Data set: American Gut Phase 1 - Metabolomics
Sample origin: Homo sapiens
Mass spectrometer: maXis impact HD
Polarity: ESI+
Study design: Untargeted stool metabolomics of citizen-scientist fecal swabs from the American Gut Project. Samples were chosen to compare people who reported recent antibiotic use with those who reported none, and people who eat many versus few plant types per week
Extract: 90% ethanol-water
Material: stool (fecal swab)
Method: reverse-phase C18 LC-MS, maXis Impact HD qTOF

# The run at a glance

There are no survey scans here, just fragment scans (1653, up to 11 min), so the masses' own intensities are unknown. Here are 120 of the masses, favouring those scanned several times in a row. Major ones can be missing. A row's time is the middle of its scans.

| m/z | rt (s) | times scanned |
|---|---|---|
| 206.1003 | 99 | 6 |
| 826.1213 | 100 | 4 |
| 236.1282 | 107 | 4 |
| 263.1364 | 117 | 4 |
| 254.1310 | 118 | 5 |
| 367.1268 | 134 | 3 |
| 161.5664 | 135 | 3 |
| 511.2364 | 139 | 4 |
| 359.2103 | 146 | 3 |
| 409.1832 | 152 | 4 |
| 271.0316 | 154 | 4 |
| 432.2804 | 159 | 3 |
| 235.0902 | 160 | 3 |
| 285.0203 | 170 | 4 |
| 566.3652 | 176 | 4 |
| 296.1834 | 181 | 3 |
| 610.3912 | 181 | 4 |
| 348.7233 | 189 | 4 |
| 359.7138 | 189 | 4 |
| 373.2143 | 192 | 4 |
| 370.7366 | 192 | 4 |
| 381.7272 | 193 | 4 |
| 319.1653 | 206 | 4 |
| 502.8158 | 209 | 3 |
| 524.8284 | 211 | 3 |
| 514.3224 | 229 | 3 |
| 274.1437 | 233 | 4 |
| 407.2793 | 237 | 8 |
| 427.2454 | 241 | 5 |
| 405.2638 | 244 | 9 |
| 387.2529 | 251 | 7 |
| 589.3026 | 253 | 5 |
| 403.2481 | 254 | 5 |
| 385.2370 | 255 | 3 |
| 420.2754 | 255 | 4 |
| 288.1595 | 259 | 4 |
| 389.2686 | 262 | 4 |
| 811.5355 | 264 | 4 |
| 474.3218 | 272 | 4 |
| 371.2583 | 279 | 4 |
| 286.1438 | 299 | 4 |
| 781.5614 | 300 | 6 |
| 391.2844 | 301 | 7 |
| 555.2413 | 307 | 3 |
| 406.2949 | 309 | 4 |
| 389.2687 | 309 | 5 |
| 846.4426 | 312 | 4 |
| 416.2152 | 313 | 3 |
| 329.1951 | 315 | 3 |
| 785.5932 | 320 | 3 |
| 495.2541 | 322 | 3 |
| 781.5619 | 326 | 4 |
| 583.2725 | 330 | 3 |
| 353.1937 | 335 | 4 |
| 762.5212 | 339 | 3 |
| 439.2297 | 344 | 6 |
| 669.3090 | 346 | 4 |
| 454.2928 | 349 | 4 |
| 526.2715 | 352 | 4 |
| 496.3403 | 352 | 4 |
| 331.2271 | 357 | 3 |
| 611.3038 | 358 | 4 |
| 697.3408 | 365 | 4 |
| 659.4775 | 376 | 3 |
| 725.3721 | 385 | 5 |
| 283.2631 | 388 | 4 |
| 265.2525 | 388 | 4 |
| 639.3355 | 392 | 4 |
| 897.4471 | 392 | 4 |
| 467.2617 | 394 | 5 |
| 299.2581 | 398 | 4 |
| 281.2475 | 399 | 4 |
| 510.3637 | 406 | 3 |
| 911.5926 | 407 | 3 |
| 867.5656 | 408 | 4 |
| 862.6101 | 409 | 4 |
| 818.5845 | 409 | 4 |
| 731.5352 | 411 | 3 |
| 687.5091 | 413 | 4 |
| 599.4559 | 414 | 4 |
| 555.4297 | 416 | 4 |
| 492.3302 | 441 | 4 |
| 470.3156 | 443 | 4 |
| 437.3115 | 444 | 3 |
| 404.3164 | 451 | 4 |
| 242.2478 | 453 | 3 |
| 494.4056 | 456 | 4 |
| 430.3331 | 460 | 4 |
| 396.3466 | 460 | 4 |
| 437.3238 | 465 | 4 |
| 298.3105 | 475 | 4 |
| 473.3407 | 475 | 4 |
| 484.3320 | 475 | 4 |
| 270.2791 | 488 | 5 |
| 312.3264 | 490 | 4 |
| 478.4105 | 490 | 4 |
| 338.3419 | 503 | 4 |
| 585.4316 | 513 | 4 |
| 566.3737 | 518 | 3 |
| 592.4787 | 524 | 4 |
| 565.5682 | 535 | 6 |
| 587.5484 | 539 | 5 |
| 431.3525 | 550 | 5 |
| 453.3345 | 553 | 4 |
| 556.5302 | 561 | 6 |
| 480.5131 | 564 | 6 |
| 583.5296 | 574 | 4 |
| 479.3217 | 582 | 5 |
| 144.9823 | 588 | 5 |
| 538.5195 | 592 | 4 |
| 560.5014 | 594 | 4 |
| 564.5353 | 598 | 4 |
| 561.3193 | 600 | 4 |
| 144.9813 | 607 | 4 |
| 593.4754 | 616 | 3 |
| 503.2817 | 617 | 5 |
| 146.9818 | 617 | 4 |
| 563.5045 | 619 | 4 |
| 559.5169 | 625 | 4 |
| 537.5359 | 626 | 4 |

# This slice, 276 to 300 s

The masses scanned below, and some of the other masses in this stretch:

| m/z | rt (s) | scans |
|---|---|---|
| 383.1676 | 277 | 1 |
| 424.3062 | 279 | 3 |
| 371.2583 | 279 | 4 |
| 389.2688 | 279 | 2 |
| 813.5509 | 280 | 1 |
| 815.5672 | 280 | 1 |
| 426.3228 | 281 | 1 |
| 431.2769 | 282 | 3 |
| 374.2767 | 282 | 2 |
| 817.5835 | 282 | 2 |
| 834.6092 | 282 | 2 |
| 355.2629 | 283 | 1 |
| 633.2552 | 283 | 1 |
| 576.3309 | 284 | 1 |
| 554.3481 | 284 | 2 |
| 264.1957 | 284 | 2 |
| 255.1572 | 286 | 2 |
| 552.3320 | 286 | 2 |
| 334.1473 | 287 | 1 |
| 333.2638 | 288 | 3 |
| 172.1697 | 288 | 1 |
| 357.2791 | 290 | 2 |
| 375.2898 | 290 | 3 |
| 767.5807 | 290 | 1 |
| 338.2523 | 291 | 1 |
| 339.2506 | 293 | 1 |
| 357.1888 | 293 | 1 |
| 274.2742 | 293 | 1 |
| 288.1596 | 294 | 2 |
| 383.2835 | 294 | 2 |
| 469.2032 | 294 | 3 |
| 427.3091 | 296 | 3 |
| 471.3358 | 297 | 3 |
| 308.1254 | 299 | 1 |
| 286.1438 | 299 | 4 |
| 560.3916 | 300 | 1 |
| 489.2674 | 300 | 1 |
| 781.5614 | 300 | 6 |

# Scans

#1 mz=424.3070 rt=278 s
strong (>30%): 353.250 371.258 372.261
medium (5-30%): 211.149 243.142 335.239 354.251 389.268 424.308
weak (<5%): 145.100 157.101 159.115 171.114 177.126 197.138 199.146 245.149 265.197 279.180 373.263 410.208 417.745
C24H42NO5+; most likely C24H38O5 as [M+NH4]+. No structure assigned. A better scan would help confirm this.
Assigned peaks: 424.308 C24H42NO5+ (precursor) | 389.268 C24H37O4+ (loss of H2O + NH3) | 371.258 C24H35O3+ (loss of 2 H2O + NH3) | 211.149 C16H19+ | 157.101 C12H13+
Possible structures for C24H38O5 [M+NH4]+ (probability): 23% 3-alpha-7-beta-12-keto, CC(CCC(=O)O)C1CCC2C3C(O)CC4CC(O)CCC4(C)C3CC(=O)C12C | 21% 7-Ketodeoxycholic acid, CC(CCC(=O)O)C1CCC2C3C(=O)CC4CC(O)CCC4(C)C3CC(O)C12C | 5% 3-Dehydrocholic acid, CC(CCC(=O)O)C1CCC2C3C(O)CC4CC(=O)CCC4(C)C3CC(O)C12C | 3% 3beta,7alpha,12alpha-Trihydroxychol-5-en-24-oic Acid, CC(CCC(=O)O)C1CCC2C3C(O)C=C4CC(O)CCC4(C)C3CC(O)C12C | 48% something else

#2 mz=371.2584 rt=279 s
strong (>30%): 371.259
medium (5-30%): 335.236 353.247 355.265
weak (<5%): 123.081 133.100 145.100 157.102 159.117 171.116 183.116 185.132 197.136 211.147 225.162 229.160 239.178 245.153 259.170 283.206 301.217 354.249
Elutes with scan 1, and the two masses fit one molecule, C24H38O5, as [M+NH4]+ there and [M+H-2H2O]+ here. So this ion is probably C24H35O3+.
Assigned peaks: 371.259 C24H35O3+ (precursor) | 353.247 C24H33O2+ (loss of H2O) | 335.236 C24H31O+ (loss of 2 H2O) | 283.206 C20H27O+ (loss of C4H8O2) | 245.153 C16H21O2+ | 185.132 C14H17+ | 183.116 C14H15+ | 171.116 C13H15+ | 159.117 C12H15+ | 157.102 C12H13+

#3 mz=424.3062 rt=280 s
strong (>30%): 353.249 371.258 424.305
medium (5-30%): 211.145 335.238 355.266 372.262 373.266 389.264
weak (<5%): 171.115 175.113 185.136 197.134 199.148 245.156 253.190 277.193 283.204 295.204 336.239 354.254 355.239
C24H42NO5+; most likely C24H38O5 as [M+NH4]+. No structure assigned. A better scan would help confirm this.
Assigned peaks: 424.305 C24H42NO5+ (precursor) | 371.258 C24H35O3+ (loss of 2 H2O + NH3) | 335.238 C24H31O+
Possible structures for C24H38O5 [M+NH4]+ (probability): 26% 3-alpha-7-beta-12-keto, CC(CCC(=O)O)C1CCC2C3C(O)CC4CC(O)CCC4(C)C3CC(=O)C12C | 23% 7-Ketodeoxycholic acid, CC(CCC(=O)O)C1CCC2C3C(=O)CC4CC(O)CCC4(C)C3CC(O)C12C | 5% 3-Dehydrocholic acid, CC(CCC(=O)O)C1CCC2C3C(O)CC4CC(=O)CCC4(C)C3CC(O)C12C | 4% 3beta,7alpha,12alpha-Trihydroxychol-5-en-24-oic Acid, CC(CCC(=O)O)C1CCC2C3C(O)C=C4CC(O)CCC4(C)C3CC(O)C12C | 42% something else

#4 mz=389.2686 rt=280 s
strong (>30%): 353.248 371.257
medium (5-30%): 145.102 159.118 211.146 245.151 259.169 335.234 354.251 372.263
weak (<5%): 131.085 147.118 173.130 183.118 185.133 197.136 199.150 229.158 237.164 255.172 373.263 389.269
Comes out with scan 1, and the two masses fit one molecule, C24H38O5, as [M+NH4]+ there and [M+H-H2O]+ here. The ion is then C24H37O4+.

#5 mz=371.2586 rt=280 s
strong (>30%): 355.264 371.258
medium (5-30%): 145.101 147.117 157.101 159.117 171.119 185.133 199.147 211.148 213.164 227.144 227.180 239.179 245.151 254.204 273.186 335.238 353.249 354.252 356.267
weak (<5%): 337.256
Elutes with scan 1, and the two masses fit one molecule, C24H38O5, as [M+NH4]+ there and [M+H-2H2O]+ here. That would make the ion C24H35O3+.

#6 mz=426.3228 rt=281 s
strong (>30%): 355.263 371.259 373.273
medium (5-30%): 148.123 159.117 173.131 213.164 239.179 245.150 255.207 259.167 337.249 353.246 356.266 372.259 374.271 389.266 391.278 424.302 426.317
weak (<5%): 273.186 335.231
Likely cholic acid, CC(CCC(=O)O)C1CCC2C3C(O)CC4CC(O)CCC4(C)C3CC(O)C12C or a close isomer (C24H40O5, [M+NH4]+). Class: Steroids and steroid derivatives.
Assigned peaks: 426.317 C24H44NO5+ (precursor) | 373.273 C24H37O3+ (loss of 2 H2O + NH3) | 355.263 C24H35O2+ | 213.164 C16H21+ | 159.117 C12H15+
Possible structures for C24H40O5 [M+NH4]+ (probability): 8% cholic acid, CC(CCC(=O)O)C1CCC2C3C(O)CC4CC(O)CCC4(C)C3CC(O)C12C | 8% avicholic acid, CC(CCC(=O)O)C1C(O)CC2C3C(O)CC4CC(O)CCC4(C)C3CCC21C | 8% 1,3,12-Trihydroxycholan-24-oic acid, CC(CCC(=O)O)C1CCC2C3CCC4CC(O)CC(O)C4(C)C3CC(O)C12C | 8% CC(CCC(=O)O)C1CCC2C3C(O)CC4CC(O)CCC4(C)C3C(O)CC12C | 6% 3a,4b,12a-Trihydroxy-5b-cholanoic acid, CC(CCC(=O)O)C1CCC2C3CCC4C(O)C(O)CCC4(C)C3CC(O)C12C | 62% something else

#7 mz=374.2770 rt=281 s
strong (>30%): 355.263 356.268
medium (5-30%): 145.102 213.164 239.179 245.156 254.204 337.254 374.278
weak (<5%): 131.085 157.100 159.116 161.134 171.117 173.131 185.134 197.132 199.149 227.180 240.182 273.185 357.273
Ion formula C24H37O3+; adduct and structure open. What was isolated is the M+1 isotope of that ion.

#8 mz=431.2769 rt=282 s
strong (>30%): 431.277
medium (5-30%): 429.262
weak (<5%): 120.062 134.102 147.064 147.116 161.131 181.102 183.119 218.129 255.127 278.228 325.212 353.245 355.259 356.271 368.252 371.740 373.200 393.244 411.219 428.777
Comes out with scan 6, and the two masses fit one molecule, C24H40O5, as [M+NH4]+ there and [M+Na]+ here. So this ion is probably C24H40NaO5+.

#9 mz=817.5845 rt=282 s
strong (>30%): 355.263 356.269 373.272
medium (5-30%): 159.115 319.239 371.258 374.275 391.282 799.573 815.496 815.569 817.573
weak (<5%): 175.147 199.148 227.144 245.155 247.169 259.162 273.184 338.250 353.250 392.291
Elutes with scan 6, and the two masses fit one molecule, C24H40O5, as [M+NH4]+ there and [2M+H]+ here. So this ion is probably C48H81O10+.

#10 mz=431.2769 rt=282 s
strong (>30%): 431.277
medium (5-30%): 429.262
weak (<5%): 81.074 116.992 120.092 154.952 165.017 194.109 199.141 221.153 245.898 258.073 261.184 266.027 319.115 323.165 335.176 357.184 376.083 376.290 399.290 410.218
Elutes with scan 6, and together they fit one molecule, C24H40O5, as [M+NH4]+ there and [M+Na]+ here. So this ion is probably C24H40NaO5+.

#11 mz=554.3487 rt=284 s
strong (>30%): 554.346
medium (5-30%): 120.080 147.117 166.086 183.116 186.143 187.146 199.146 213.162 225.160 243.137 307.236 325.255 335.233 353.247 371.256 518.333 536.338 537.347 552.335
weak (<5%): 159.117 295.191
Tentative composition C33H48NO6+. A better scan would help confirm this.

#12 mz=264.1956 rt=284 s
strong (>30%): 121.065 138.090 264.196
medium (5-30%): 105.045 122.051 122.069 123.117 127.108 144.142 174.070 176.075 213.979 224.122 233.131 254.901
[M+H]+ of C16H25NO2, probably N-[2-(4-hydroxyphenyl)ethyl]octanamide, CCCCCCCC(=O)NCCc1ccc(O)cc1. A better scan would help confirm this.
Assigned peaks: 264.196 C16H26NO2+ (precursor) | 138.090 C8H12NO+ | 123.117 C9H15+ | 121.065 C8H9O+
Possible structures for C16H25NO2 [M+H]+ (probability): 73% N-[2-(4-hydroxyphenyl)ethyl]octanamide, CCCCCCCC(=O)NCCc1ccc(O)cc1 | 27% something else

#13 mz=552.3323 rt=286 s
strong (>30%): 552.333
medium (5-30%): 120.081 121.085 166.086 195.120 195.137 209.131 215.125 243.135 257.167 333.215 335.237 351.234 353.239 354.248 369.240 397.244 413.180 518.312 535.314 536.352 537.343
Ion formula C33H46NO6+; adduct and structure open. A better scan would help confirm this.

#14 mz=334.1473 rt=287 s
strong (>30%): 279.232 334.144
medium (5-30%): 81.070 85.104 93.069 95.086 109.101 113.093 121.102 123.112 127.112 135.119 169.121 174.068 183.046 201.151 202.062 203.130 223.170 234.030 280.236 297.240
Low-mass fragments fit 127.112 C8H15O+, 109.101 C8H13+, 95.086 C7H11+, 81.070 C6H9+.

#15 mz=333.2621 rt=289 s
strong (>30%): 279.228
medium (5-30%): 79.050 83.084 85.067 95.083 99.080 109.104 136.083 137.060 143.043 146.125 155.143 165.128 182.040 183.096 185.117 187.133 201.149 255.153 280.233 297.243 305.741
Low-mass fragments fit 155.143 C10H19O+.

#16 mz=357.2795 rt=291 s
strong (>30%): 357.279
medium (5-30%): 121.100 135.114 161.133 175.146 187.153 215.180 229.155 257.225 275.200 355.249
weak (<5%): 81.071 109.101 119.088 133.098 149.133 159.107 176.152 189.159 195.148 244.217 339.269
Tentative composition C24H37O2+.

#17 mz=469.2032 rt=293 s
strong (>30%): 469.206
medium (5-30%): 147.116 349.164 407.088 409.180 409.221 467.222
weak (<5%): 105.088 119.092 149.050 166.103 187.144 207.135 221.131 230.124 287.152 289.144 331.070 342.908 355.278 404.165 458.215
Tentative composition C21H34NaO10+. A better scan would help confirm this.

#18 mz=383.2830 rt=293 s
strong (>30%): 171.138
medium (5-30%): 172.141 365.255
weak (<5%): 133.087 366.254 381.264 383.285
C18H40NO7+; most likely C18H36O7 as [M+NH4]+. No structure assigned. What was isolated is the M+1 isotope of that ion.

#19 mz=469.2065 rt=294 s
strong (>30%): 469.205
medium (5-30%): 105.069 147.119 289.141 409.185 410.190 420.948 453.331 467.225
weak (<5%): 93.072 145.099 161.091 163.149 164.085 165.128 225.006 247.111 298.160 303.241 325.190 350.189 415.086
Precursor loses C2H4O2 to 409.185. Low-mass fragments fit 163.149 C12H19+.

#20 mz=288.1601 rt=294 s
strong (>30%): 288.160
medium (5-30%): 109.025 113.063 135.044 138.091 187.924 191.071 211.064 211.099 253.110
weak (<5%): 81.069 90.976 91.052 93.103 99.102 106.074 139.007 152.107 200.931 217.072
Likely Piperanine, O=C(C=CCCc1ccc2c(c1)OCO2)N1CCCCC1 or a close isomer (C17H21NO3, [M+H]+).

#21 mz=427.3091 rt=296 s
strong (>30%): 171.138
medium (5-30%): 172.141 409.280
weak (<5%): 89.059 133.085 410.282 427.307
Low-mass fragments fit 171.138 C10H19O2+. Candidate ion formulas, none certain: C22H43N4O2S+, score 0.09.

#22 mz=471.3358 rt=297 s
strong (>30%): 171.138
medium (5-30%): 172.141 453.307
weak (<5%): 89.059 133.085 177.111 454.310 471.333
Low-mass fragments fit 171.138 C10H19O2+. Candidate ion formulas, none certain: C24H47N4O3S+, score 0.21.

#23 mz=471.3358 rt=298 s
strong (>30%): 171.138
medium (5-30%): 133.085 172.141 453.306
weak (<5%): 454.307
Low-mass fragments fit 171.138 C10H19O2+. Candidate ion formulas, none certain: C24H47N4O3S+, score 0.29.

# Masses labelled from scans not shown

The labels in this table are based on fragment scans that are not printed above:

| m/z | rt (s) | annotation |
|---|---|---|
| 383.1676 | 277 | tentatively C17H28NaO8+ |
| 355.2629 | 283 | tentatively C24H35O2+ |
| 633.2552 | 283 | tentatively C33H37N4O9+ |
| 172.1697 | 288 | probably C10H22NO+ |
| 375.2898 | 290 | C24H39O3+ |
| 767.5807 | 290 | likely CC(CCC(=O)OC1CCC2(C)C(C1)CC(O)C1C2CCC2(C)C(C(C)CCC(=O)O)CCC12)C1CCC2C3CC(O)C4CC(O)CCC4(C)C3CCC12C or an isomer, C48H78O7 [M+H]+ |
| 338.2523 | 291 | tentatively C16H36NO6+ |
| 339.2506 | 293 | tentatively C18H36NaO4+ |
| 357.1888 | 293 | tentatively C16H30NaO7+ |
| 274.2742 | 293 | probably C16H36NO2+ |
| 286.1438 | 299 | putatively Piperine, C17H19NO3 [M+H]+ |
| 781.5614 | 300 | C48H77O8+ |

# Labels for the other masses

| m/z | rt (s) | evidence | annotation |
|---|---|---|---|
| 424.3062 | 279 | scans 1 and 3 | probably C24H38O5 [M+NH4]+ |
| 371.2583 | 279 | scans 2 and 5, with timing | probably [M+H-2H2O]+ of the molecule that gives 424.3062 (C24H38O5) |
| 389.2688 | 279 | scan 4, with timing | probably [M+H-H2O]+ of the molecule that gives 424.3062 (C24H38O5) |
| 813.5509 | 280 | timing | probably [2M+H]+ of the molecule that gives 424.3062 (C24H38O5) |
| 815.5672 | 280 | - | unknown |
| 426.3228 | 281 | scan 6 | likely cholic acid or an isomer, C24H40O5 [M+NH4]+ |
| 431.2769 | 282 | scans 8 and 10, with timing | probably [M+Na]+ of the molecule that gives 426.3228 (likely cholic acid or an isomer) |
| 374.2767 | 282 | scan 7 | perhaps an isotope peak of C24H37O3+ |
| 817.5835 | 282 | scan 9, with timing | probably [2M+H]+ of the molecule that gives 426.3228 (likely cholic acid or an isomer) |
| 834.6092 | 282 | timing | probably [2M+NH4]+ of the molecule that gives 426.3228 (likely cholic acid or an isomer) |
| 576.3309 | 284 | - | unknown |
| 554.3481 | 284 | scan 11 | tentatively C33H48NO6+ |
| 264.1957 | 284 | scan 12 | likely N-[2-(4-hydroxyphenyl)ethyl]octanamide, C16H25NO2 [M+H]+ |
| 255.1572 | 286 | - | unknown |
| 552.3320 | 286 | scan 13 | probably C33H46NO6+ |
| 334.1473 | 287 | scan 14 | unknown |
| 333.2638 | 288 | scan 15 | unknown |
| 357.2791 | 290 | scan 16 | tentatively C24H37O2+ |
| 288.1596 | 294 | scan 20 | likely Piperanine or an isomer, C17H21NO3 [M+H]+ |
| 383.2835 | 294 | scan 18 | perhaps an isotope peak of C18H40NO7+ |
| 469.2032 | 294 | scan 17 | tentatively C21H34NaO10+ |
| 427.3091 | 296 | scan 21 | unknown |
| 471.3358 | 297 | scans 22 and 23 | unknown |
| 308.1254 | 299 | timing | probably [M+Na]+ of the molecule that gives 286.1438 (putatively Piperine) |
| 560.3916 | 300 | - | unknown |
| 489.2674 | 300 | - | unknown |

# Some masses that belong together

- At 279 s, 4 masses probably come from one molecule, C24H38O5: 424.3062 [M+NH4]+, 389.2688 [M+H-H2O]+, 371.2583 [M+H-2H2O]+ and 813.5509 [2M+H]+.
- At 281 s, 4 masses probably come from one molecule, likely cholic acid or an isomer (C24H40O5): 426.3228 [M+NH4]+, 431.2769 [M+Na]+, 817.5835 [2M+H]+ and 834.6092 [2M+NH4]+.
- At 299 s, 2 masses probably come from one molecule, putatively Piperine (C17H19NO3): 286.1438 [M+H]+ and 308.1254 [M+Na]+.